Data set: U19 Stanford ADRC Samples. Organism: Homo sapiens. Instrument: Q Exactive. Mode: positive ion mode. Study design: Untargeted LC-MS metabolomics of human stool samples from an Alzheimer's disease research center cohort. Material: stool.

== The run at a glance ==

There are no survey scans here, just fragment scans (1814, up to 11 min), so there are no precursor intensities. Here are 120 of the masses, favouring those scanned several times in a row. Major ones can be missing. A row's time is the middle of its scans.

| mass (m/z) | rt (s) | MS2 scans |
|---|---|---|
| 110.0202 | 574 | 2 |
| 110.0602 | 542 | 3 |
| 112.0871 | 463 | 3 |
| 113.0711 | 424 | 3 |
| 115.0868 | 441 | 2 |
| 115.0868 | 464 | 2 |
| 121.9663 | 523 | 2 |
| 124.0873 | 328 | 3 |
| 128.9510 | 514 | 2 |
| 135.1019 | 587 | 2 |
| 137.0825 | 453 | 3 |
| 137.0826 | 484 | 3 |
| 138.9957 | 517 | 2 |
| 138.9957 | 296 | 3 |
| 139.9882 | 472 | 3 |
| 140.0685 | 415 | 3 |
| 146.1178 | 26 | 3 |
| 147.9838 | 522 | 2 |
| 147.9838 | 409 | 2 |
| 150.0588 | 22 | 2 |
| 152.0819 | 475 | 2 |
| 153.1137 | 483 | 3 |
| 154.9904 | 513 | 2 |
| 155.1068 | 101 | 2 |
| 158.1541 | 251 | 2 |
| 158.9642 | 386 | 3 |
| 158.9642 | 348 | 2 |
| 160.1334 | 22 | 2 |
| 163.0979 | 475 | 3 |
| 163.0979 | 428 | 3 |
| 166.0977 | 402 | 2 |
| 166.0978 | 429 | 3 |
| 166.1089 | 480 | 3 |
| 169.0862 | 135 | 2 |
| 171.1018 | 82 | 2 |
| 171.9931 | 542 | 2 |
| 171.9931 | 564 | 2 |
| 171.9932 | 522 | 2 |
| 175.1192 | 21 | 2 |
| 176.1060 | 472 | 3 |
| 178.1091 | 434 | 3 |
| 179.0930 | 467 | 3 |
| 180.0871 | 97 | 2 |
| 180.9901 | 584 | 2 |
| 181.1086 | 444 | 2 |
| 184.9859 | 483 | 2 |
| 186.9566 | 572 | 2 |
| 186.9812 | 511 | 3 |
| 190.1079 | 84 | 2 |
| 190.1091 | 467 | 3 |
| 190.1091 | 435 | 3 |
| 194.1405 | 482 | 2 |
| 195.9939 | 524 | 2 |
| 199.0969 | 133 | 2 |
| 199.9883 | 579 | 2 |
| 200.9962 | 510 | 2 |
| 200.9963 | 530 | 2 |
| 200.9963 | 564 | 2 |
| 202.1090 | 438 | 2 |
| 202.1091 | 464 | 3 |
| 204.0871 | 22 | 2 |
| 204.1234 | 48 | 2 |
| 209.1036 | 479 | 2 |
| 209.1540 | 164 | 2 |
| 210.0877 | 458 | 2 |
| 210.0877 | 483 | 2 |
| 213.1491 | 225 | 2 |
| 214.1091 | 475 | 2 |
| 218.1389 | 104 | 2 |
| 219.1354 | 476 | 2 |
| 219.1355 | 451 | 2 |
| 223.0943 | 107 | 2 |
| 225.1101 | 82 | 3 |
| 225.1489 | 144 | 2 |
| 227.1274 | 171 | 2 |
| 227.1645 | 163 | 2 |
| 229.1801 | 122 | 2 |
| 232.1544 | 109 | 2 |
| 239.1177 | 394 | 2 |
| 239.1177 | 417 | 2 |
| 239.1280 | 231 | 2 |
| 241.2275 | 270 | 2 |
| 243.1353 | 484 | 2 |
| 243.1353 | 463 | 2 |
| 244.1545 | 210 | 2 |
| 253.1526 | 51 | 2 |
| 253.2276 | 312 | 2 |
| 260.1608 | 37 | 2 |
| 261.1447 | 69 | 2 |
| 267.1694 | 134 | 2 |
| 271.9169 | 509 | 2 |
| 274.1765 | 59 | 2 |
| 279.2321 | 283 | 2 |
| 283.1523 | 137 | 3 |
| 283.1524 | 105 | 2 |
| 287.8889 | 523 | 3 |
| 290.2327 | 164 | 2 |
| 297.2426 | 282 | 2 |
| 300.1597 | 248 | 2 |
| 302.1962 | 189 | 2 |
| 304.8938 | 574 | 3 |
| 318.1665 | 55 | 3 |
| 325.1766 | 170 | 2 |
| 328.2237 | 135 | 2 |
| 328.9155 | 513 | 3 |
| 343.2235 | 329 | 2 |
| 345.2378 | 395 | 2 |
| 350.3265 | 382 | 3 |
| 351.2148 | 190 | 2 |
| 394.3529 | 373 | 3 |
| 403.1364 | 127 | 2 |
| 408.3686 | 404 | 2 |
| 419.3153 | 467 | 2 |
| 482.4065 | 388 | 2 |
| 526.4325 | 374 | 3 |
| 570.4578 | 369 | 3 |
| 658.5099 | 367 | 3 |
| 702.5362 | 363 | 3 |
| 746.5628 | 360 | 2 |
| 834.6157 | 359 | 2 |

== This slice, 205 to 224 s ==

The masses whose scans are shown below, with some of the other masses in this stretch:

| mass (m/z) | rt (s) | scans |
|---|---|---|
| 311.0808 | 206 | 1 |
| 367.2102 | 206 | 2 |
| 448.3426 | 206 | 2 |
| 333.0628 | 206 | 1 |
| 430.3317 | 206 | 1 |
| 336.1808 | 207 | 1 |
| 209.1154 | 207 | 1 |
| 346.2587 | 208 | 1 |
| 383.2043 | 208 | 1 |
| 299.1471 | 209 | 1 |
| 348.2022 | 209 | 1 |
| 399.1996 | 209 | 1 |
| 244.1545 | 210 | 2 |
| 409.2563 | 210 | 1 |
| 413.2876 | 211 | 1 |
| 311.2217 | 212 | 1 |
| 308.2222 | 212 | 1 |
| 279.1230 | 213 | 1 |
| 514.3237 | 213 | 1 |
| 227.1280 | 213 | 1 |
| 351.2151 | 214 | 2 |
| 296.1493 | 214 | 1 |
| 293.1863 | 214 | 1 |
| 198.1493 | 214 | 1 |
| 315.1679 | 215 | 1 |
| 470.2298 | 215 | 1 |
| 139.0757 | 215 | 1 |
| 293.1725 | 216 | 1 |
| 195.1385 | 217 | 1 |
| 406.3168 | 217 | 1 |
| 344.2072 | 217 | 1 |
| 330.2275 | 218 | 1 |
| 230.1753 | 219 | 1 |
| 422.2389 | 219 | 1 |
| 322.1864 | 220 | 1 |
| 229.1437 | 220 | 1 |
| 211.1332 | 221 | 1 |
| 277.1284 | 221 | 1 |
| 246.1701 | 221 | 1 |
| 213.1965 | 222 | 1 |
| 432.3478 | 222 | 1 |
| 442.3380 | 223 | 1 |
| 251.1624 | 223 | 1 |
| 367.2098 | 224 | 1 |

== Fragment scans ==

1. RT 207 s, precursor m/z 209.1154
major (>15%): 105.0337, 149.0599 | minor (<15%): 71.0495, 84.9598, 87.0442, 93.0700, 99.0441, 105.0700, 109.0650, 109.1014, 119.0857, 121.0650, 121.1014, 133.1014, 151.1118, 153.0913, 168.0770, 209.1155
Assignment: Ion formula probably C10H18NaO3+. This spectrum alone may not be enough to confirm it. Much of the strong signal is not assigned to this ion.

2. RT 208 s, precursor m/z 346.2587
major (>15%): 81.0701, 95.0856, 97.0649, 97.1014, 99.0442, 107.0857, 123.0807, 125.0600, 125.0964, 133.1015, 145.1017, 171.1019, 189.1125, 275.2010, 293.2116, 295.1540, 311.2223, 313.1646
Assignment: Ion C18H36NO5+, likely [M+NH4]+ of C18H32O5; structure open.
Annotated peaks:
311.2223 C18H31O4+ loss of H2O + NH3
293.2116 C18H29O3+ loss of 2 H2O + NH3
275.2010 C18H27O2+
189.1125 C9H17O4+
171.1019 C9H15O3+
145.1017 C11H13+
133.1015 C10H13+
125.0964 C8H13O+
125.0600 C7H9O2+
123.0807 C8H11O+
107.0857 C8H11+
99.0442 C5H7O2+
97.1014 C7H13+
97.0649 C6H9O+
95.0856 C7H11+
81.0701 C6H9+

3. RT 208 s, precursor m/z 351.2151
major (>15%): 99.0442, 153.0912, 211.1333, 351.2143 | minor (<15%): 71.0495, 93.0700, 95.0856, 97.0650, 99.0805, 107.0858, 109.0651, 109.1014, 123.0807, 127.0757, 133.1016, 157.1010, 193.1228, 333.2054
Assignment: Neutral losses: H2O to 333.2054. Fragments with one fitting formula: 157.1010 C12H13+, 133.1016 C10H13+, 127.0757 C7H11O2+, 123.0807 C8H11O+, 109.1014 C8H13+, 109.0651 C7H9O+, 107.0858 C8H11+, 99.0805 C6H11O+, 99.0442 C5H7O2+, 97.0650 C6H9O+, 95.0856 C7H11+, 93.0700 C7H9+, 71.0495 C4H7O+. Candidate ion formulas, none certain: C18H32NaO5+, score 0.27. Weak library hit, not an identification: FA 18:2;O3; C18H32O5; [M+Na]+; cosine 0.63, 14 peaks.

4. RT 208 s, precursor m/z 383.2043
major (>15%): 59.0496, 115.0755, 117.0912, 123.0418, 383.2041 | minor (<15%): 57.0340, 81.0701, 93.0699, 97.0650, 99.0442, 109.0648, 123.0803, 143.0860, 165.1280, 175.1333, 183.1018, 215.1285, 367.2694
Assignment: Ion C18H32NaO7+, likely [M+Na]+ of C18H32O7; structure open. Another ion of the same compound would help confirm this.
Annotated peaks:
383.2041 C18H32NaO7+ (precursor)
215.1285 C11H19O4+
183.1018 C10H15O3+
175.1333 C9H19O3+
165.1280 C11H17O+
143.0860 C11H11+
123.0803 C8H11O+
123.0418 C5H8NaO2+
117.0912 C6H13O2+
115.0755 C6H11O2+
109.0648 C7H9O+
99.0442 C5H7O2+
97.0650 C6H9O+
93.0699 C7H9+
81.0701 C6H9+
59.0496 C3H7O+
57.0340 C3H5O+

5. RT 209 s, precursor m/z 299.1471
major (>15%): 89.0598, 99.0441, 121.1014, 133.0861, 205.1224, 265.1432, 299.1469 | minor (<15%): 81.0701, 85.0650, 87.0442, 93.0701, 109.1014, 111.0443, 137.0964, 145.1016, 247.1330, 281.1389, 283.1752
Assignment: Ion formula probably C13H24NaO6+. This spectrum alone may not be enough to confirm it.
Annotated peaks:
299.1469 C13H24NaO6+ (precursor)
205.1224 C13H17O2+
145.1016 C11H13+
137.0964 C9H13O+
133.0861 C6H13O3+
121.1014 C9H13+
111.0443 C6H7O2+
109.1014 C8H13+
99.0441 C5H7O2+
93.0701 C7H9+
89.0598 C4H9O2+
87.0442 C4H7O2+
85.0650 C5H9O+
81.0701 C6H9+

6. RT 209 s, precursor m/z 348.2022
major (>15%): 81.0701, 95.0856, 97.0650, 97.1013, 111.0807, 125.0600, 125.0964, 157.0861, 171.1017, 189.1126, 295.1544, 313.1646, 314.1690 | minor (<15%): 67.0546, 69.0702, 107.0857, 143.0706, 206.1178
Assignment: Ion formula probably C16H30NO7+.
Annotated peaks:
313.1646 C16H25O6+ loss of H2O + NH3
295.1544 C16H23O5+ loss of 2 H2O + NH3
189.1126 C9H17O4+
171.1017 C9H15O3+
157.0861 C8H13O3+
143.0706 C7H11O3+
125.0964 C8H13O+
125.0600 C7H9O2+
111.0807 C7H11O+
107.0857 C8H11+
97.1013 C7H13+
97.0650 C6H9O+
95.0856 C7H11+
81.0701 C6H9+
69.0702 C5H9+
67.0546 C5H7+

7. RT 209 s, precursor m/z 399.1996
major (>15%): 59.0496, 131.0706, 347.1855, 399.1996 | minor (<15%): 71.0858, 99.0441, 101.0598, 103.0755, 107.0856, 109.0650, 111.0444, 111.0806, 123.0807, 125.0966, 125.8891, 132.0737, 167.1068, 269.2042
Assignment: Fragments with one fitting formula: 131.0706 C6H11O3+, 125.0966 C8H13O+, 123.0807 C8H11O+, 111.0806 C7H11O+, 111.0444 C6H7O2+, 109.0650 C7H9O+, 107.0856 C8H11+, 103.0755 C5H11O2+, 101.0598 C5H9O2+, 99.0441 C5H7O2+, 71.0858 C5H11+, 59.0496 C3H7O+.

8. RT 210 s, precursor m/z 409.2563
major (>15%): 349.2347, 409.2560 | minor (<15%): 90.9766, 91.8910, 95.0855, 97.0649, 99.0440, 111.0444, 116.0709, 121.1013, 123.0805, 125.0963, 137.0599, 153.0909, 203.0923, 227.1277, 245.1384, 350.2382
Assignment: Ion formula probably C21H38NaO6+.
Annotated peaks:
409.2560 C21H38NaO6+ (precursor)
349.2347 C19H34NaO4+ loss of C2H4O2
245.1384 C12H21O5+
227.1277 C12H19O4+
203.0923 C9H15O5+
153.0909 C9H13O2+
137.0599 C8H9O2+
125.0963 C8H13O+
123.0805 C8H11O+
121.1013 C9H13+
111.0444 C6H7O2+
99.0440 C5H7O2+
97.0649 C6H9O+
95.0855 C7H11+

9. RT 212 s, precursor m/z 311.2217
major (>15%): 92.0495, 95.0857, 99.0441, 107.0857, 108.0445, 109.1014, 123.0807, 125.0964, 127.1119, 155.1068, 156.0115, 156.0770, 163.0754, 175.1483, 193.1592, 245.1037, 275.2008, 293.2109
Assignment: Appears at about the same time as scan 2, and together they fit one molecule, C18H32O5, as [M+NH4]+ there and [M+H-H2O]+ here. So this ion is probably C18H31O4+.
Annotated peaks:
293.2109 C18H29O3+ loss of H2O
275.2008 C18H27O2+ loss of 2 H2O
193.1592 C13H21O+
175.1483 C13H19+
163.0754 C10H11O2+
155.1068 C9H15O2+
127.1119 C8H15O+
125.0964 C8H13O+
123.0807 C8H11O+
109.1014 C8H13+
107.0857 C8H11+
99.0441 C5H7O2+
95.0857 C7H11+

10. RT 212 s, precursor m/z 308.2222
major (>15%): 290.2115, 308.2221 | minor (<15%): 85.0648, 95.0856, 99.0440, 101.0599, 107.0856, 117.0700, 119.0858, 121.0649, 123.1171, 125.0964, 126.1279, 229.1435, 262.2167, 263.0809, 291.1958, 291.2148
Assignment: Ion formula C18H30NO3+; adduct and structure open.
Annotated peaks:
308.2221 C18H30NO3+ (precursor)
291.1958 C18H27O3+ loss of NH3
290.2115 C18H28NO2+ loss of H2O
262.2167 C17H28NO+ loss of CH2O2
126.1279 C8H16N+
125.0964 C8H13O+
123.1171 C9H15+
121.0649 C8H9O+
119.0858 C9H11+
117.0700 C9H9+
107.0856 C8H11+
101.0599 C5H9O2+
99.0440 C5H7O2+
95.0856 C7H11+
85.0648 C5H9O+

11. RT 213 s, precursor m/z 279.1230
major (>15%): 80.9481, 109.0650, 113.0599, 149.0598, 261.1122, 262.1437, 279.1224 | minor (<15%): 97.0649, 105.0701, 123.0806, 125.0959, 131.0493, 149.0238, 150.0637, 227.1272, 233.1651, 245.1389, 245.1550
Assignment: Ion formula C15H19O5+; adduct and structure open.
Annotated peaks:
279.1224 C15H19O5+ (precursor)
261.1122 C15H17O4+ loss of H2O
149.0598 C9H9O2+
149.0238 C8H5O3+
131.0493 C9H7O+
125.0959 C8H13O+
123.0806 C8H11O+
113.0599 C6H9O2+
109.0650 C7H9O+
105.0701 C8H9+
97.0649 C6H9O+

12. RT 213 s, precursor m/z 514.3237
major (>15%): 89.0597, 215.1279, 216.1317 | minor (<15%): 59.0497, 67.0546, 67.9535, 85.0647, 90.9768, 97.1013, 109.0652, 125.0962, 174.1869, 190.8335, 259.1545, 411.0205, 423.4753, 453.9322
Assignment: Fragments with one fitting formula: 125.0962 C8H13O+, 109.0652 C7H9O+, 97.1013 C7H13+, 89.0597 C4H9O2+, 85.0647 C5H9O+, 67.0546 C5H7+, 59.0497 C3H7O+. Candidate ion formulas, none certain: C23H48NO11+, score 0.23.

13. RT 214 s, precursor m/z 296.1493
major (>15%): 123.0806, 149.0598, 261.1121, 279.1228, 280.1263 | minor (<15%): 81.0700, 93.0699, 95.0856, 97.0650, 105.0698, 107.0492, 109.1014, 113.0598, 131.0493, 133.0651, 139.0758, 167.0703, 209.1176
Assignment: Ion C15H22NO5+, likely [M+NH4]+ of C15H18O5; structure open.
Annotated peaks:
279.1228 C15H19O5+ loss of NH3
261.1121 C15H17O4+ loss of H2O + NH3
209.1176 C12H17O3+ loss of C3H5NO2
167.0703 C9H11O3+
149.0598 C9H9O2+
139.0758 C8H11O2+
133.0651 C9H9O+
131.0493 C9H7O+
123.0806 C8H11O+
113.0598 C6H9O2+
109.1014 C8H13+
107.0492 C7H7O+
105.0698 C8H9+
97.0650 C6H9O+
95.0856 C7H11+
93.0699 C7H9+
81.0700 C6H9+

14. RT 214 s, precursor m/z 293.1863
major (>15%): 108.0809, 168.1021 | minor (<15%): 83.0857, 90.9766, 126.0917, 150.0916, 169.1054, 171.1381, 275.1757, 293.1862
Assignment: Ion formula C16H25N2O3+; adduct and structure open.
Annotated peaks:
293.1862 C16H25N2O3+ (precursor)
275.1757 C16H23N2O2+ loss of H2O
171.1381 C10H19O2+
168.1021 C9H14NO2+
150.0916 C9H12NO+
126.0917 C7H12NO+
108.0809 C7H10N+
83.0857 C6H11+

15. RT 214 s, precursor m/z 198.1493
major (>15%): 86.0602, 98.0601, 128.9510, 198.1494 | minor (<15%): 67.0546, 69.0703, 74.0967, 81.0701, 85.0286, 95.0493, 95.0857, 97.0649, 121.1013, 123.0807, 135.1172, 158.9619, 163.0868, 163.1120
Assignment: Ion formula probably C11H20NO2+.
Annotated peaks:
198.1494 C11H20NO2+ (precursor)
163.1120 C11H15O+ loss of H2O + NH3
135.1172 C10H15+ loss of CH5NO2
123.0807 C8H11O+ loss of C3H9NO
121.1013 C9H13+ loss of C2H7NO2
98.0601 C5H8NO+
97.0649 C6H9O+
95.0857 C7H11+
95.0493 C6H7O+
86.0602 C4H8NO+
85.0286 C4H5O2+
81.0701 C6H9+
74.0967 C4H12N+
69.0703 C5H9+
67.0546 C5H7+

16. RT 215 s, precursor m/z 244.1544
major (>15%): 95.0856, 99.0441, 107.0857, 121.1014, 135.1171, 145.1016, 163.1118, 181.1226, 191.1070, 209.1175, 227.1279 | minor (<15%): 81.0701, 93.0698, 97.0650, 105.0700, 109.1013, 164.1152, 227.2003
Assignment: Ion formula C12H22NO4+; adduct and structure open.
Annotated peaks:
227.1279 C12H19O4+ loss of NH3
209.1175 C12H17O3+ loss of H2O + NH3
191.1070 C12H15O2+ loss of 2 H2O + NH3
181.1226 C11H17O2+ loss of CH5NO2
163.1118 C11H15O+
145.1016 C11H13+
135.1171 C10H15+
121.1014 C9H13+
109.1013 C8H13+
107.0857 C8H11+
105.0700 C8H9+
99.0441 C5H7O2+
97.0650 C6H9O+
95.0856 C7H11+
93.0698 C7H9+
81.0701 C6H9+

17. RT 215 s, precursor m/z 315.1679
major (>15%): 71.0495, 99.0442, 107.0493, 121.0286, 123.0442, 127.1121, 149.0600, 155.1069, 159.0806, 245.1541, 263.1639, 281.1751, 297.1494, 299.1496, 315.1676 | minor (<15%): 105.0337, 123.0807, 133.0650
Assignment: Ion formula C16H24N2NaO3+; adduct and structure open. Another ion of the same compound would help confirm this.
Annotated peaks:
315.1676 C16H24N2NaO3+ (precursor)
299.1496 C16H22NNaO3+•
263.1639 C16H23O3+ loss of HN2Na
245.1541 C16H21O2+ loss of H3N2NaO
159.0806 C11H11O+
155.1069 C9H15O2+
149.0600 C9H9O2+
133.0650 C9H9O+
127.1121 C8H15O+
123.0807 C8H11O+
123.0442 C7H7O2+
121.0286 C7H5O2+
107.0493 C7H7O+
105.0337 C7H5O+
99.0442 C5H7O2+
71.0495 C4H7O+

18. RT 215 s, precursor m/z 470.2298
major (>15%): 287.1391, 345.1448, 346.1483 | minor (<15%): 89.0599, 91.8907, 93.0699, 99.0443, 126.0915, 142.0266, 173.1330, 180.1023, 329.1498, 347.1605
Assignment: Ion formula probably C25H32N3O6+.
Annotated peaks:
347.1605 C18H23N2O5+
345.1448 C18H21N2O5+
329.1498 C18H21N2O4+
287.1391 C16H19N2O3+
180.1023 C10H14NO2+
173.1330 C13H17+
126.0915 C7H12NO+
99.0443 C5H7O2+
93.0699 C7H9+

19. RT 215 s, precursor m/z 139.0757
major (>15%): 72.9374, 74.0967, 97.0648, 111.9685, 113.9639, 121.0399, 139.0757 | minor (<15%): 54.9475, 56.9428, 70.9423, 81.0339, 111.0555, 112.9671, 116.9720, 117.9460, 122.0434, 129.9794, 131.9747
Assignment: Ion formula probably C8H11O2+. May be an in-source fragment. Much of the strong signal is not assigned to this ion.

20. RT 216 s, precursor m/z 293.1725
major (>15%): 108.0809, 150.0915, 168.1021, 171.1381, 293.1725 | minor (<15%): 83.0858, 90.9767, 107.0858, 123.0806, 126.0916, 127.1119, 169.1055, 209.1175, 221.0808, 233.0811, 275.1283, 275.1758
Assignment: Ion formula probably C15H26NaO4+. Much of the strong signal is not assigned to this ion.

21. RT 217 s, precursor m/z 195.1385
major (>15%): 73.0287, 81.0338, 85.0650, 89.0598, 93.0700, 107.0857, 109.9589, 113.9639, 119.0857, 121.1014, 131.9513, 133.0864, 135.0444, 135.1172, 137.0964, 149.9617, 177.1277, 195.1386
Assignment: Ion formula C12H19O2+; adduct and structure open.
Annotated peaks:
195.1386 C12H19O2+ (precursor)
177.1277 C12H17O+ loss of H2O
137.0964 C9H13O+ loss of C3H6O
135.1172 C10H15+ loss of C2H4O2
121.1014 C9H13+ loss of C3H6O2
119.0857 C9H11+ loss of C3H8O2
107.0857 C8H11+ loss of C4H8O2
93.0700 C7H9+
85.0650 C5H9O+
81.0338 C5H5O+
73.0287 C3H5O2+

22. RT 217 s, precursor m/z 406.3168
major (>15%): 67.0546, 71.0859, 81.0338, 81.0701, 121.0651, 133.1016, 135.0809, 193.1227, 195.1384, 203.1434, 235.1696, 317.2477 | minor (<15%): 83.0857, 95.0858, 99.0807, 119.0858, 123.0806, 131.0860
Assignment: Ion C21H44NO6+, likely [M+NH4]+ of C21H40O6; structure open.
Annotated peaks:
317.2477 C21H33O2+
203.1434 C14H19O+
195.1384 C12H19O2+
193.1227 C12H17O2+
135.0809 C9H11O+
133.1016 C10H13+
131.0860 C10H11+
123.0806 C8H11O+
121.0651 C8H9O+
119.0858 C9H11+
99.0807 C6H11O+
95.0858 C7H11+
83.0857 C6H11+
81.0701 C6H9+
81.0338 C5H5O+
71.0859 C5H11+
67.0546 C5H7+

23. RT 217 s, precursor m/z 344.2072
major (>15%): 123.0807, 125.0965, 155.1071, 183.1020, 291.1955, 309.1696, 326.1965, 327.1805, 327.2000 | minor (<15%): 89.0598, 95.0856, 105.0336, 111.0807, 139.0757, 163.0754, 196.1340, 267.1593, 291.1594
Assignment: Ion formula C17H30NO6+; adduct and structure open.
Annotated peaks:
327.1805 C17H27O6+ loss of NH3
326.1965 C17H28NO5+ loss of H2O
309.1696 C17H25O5+ loss of H2O + NH3
291.1594 C17H23O4+ loss of 2 H2O + NH3
267.1593 C15H23O4+ loss of C2H7NO2
196.1340 C11H18NO2+
183.1020 C10H15O3+
163.0754 C10H11O2+
155.1071 C9H15O2+
139.0757 C8H11O2+
125.0965 C8H13O+
123.0807 C8H11O+
111.0807 C7H11O+
105.0336 C7H5O+
95.0856 C7H11+
89.0598 C4H9O2+

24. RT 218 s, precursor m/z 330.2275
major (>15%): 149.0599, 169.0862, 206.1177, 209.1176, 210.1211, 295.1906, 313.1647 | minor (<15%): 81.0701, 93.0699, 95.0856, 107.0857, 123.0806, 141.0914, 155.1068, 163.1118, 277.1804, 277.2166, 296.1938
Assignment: Ion formula probably C17H32NO5+.
Annotated peaks:
295.1906 C17H27O4+ loss of H2O + NH3
277.1804 C17H25O3+ loss of 2 H2O + NH3
169.0862 C9H13O3+
163.1118 C11H15O+
155.1068 C9H15O2+
149.0599 C9H9O2+
141.0914 C8H13O2+
123.0806 C8H11O+
107.0857 C8H11+
95.0856 C7H11+
93.0699 C7H9+
81.0701 C6H9+

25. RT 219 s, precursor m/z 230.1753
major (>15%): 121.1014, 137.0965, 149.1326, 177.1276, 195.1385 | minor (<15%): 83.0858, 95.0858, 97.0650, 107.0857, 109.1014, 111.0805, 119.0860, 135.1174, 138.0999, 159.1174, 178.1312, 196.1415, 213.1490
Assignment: Ion C12H24NO3+, likely [M+NH4]+ of C12H20O3; structure open. Class: Lactones.
Annotated peaks:
213.1490 C12H21O3+ loss of NH3
195.1385 C12H19O2+ loss of H2O + NH3
177.1276 C12H17O+ loss of 2 H2O + NH3
159.1174 C12H15+
149.1326 C11H17+
137.0965 C9H13O+
135.1174 C10H15+
121.1014 C9H13+
119.0860 C9H11+
111.0805 C7H11O+
109.1014 C8H13+
107.0857 C8H11+
97.0650 C6H9O+
95.0858 C7H11+
83.0858 C6H11+

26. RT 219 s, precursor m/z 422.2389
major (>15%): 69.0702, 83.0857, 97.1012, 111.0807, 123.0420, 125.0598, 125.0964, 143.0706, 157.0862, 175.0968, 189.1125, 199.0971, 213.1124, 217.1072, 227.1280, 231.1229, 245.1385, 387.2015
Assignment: Ion formula probably C19H36NO9+.
Annotated peaks:
387.2015 C19H31O8+ loss of H2O + NH3
245.1385 C12H21O5+
231.1229 C11H19O5+
227.1280 C12H19O4+
217.1072 C10H17O5+
213.1124 C11H17O4+
199.0971 C10H15O4+
189.1125 C9H17O4+
175.0968 C8H15O4+
157.0862 C8H13O3+
143.0706 C7H11O3+
125.0964 C8H13O+
125.0598 C7H9O2+
111.0807 C7H11O+
97.1012 C7H13+
83.0857 C6H11+
69.0702 C5H9+

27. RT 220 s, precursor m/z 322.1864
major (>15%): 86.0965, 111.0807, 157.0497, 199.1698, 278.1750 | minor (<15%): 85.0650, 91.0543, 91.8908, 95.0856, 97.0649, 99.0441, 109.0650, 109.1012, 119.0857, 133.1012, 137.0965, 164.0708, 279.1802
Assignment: Ion formula probably C14H28NO7+. This spectrum alone may not be enough to confirm it.
Annotated peaks:
199.1698 C12H23O2+
164.0708 C9H10NO2+
157.0497 C7H9O4+
137.0965 C9H13O+
133.1012 C10H13+
119.0857 C9H11+
111.0807 C7H11O+
109.1012 C8H13+
109.0650 C7H9O+
99.0441 C5H7O2+
97.0649 C6H9O+
95.0856 C7H11+
91.0543 C7H7+
85.0650 C5H9O+

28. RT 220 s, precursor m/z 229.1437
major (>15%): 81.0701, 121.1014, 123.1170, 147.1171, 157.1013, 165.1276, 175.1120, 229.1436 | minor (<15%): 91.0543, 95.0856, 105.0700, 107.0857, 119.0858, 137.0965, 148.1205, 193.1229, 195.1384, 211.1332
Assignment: [M+H]+ of C12H20O4. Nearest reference: FA 12:2;O2; the fit is partial. The places of the oxygens and of any double bond are not determined. Class: fatty acid.
Annotated peaks:
229.1436 C12H21O4+ (precursor)
193.1229 C12H17O2+ loss of 2 H2O
175.1120 C12H15O+ loss of 3 H2O
165.1276 C11H17O+ loss of CH2O2 + H2O
157.1013 C12H13+
147.1171 C11H15+
123.1170 C9H15+
121.1014 C9H13+
119.0858 C9H11+
107.0857 C8H11+
105.0700 C8H9+
95.0856 C7H11+
91.0543 C7H7+
81.0701 C6H9+

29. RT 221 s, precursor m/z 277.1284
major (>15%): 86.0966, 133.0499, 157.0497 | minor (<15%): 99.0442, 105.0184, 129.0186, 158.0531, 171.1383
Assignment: Fragments with one fitting formula: 171.1383 C10H19O2+, 157.0497 C7H9O4+, 133.0499 C5H9O4+, 129.0186 C5H5O4+, 105.0184 C3H5O4+, 86.0966 C5H12N+.

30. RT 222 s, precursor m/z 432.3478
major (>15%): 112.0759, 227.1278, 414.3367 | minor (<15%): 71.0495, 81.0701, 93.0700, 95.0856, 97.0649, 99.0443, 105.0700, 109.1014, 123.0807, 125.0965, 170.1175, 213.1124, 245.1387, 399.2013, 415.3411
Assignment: Ion C27H46NO3+, likely [M+H]+ of C27H45NO3; structure open. Class: Steroids and steroid derivatives.
Structure candidates for C27H45NO3 [M+H]+, most likely first:
Peimine, CC1CCC2N(C1)CC1C3CC4C(CC(O)C5CC(O)CCC54C)C3CCC1C2(C)O, p=29%
CC(CCC(=O)NC1CC1)C1CCC2C3CCC4CC(O)CCC4(C)C3CC(O)C12C, p=10%
CC1CCC2C(C)C3CCC4(O)C(CC5C4CC(O)C4CC(O)CCC45C)C3CN2C1, p=5%
CC(CC(=O)N1CCOCC1)C1CCC2C3CCC4CC(O)CCC4(C)C3CCC12C, p=4%
something else, p=52%
Annotated peaks:
414.3367 C27H44NO2+ loss of H2O
170.1175 C9H16NO2+
125.0965 C8H13O+
123.0807 C8H11O+
112.0759 C6H10NO+
109.1014 C8H13+
105.0700 C8H9+
99.0443 C5H7O2+
97.0649 C6H9O+
95.0856 C7H11+
93.0700 C7H9+
81.0701 C6H9+
71.0495 C4H7O+

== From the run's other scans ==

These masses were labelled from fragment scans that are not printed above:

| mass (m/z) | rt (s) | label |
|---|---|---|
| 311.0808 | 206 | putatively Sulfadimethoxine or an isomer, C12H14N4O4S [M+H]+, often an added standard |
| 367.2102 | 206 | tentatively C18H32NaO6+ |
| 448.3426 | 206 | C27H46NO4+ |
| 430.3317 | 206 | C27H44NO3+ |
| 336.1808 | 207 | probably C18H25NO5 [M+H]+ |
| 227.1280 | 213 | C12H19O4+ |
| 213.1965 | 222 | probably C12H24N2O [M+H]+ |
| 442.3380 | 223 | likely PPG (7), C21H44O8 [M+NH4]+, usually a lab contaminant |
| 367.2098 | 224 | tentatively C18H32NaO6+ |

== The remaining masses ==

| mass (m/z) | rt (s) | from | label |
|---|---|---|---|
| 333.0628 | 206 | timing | probably [M+Na]+ of the molecule that gives 311.0808 (putatively Sulfadimethoxine or an isomer), often an added standard |
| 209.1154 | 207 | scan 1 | tentatively C10H18NaO3+ (the spectrum may be mixed) |
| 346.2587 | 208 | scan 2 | probably C18H32O5 [M+NH4]+ |
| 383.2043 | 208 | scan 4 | probably C18H32O7 [M+Na]+ |
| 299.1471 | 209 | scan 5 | tentatively C13H24NaO6+ |
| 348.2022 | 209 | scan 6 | tentatively C16H30NO7+ |
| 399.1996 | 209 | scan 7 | unknown |
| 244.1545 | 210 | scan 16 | C12H22NO4+ |
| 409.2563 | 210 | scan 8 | tentatively C21H38NaO6+ |
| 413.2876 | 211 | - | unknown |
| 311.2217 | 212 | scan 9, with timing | probably [M+H-H2O]+ of the molecule that gives 346.2587 (C18H32O5) |
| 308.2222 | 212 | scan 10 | C18H30NO3+ |
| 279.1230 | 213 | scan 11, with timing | probably [M+H]+ of the molecule that gives 296.1493 (C15H18O5) |
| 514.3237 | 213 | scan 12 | unknown |
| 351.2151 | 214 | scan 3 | unknown |
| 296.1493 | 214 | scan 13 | probably C15H18O5 [M+NH4]+ |
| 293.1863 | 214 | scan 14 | C16H25N2O3+ |
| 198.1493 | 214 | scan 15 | tentatively C11H20NO2+ |
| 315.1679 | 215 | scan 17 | probably C16H24N2NaO3+ |
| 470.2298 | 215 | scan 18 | tentatively C25H32N3O6+ |
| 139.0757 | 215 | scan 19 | tentatively C8H11O2+ (the spectrum may be mixed) |
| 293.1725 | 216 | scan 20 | tentatively C15H26NaO4+ (the spectrum may be mixed) |
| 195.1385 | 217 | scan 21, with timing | probably [M+H-H2O]+ of the molecule that gives 230.1753 (C12H20O3) |
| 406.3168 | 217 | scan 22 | probably C21H40O6 [M+NH4]+ |
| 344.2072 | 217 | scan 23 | C17H30NO6+ |
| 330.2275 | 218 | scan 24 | tentatively C17H32NO5+ |
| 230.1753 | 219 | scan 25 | probably C12H20O3 [M+NH4]+ |
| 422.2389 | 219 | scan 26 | tentatively C19H36NO9+ |
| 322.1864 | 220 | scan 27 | tentatively C14H28NO7+ |
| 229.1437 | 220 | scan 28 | tentatively FA 12:2;O2 or an isomer, C12H20O4 [M+H]+ |
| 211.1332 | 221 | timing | probably [M+H-H2O]+ of the molecule that gives 229.1437 (tentatively FA 12:2;O2 or an isomer) |
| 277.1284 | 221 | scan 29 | unknown |
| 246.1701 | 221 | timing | probably [M+NH4]+ of the molecule that gives 229.1437 (tentatively FA 12:2;O2 or an isomer) |
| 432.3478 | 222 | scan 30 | probably C27H45NO3 [M+H]+ |
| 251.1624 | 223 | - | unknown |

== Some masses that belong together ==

- At 206 s, 2 masses probably come from one molecule, putatively Sulfadimethoxine or an isomer (C12H14N4O4S), often an added standard: 311.0808 [M+H]+ and 333.0628 [M+Na]+.
- At 208 s, 2 masses probably come from one molecule, C18H32O5: 346.2587 [M+NH4]+ and 311.2217 [M+H-H2O]+.
- At 214 s, 2 masses probably come from one molecule, C15H18O5: 296.1493 [M+NH4]+ and 279.1230 [M+H]+.
- At 219 s, 2 masses probably come from one molecule, C12H20O3: 230.1753 [M+NH4]+ and 195.1385 [M+H-H2O]+.
- At 220 s, 3 masses probably come from one molecule, tentatively FA 12:2;O2 or an isomer (C12H20O4): 229.1437 [M+H]+, 246.1701 [M+NH4]+ and 211.1332 [M+H-H2O]+.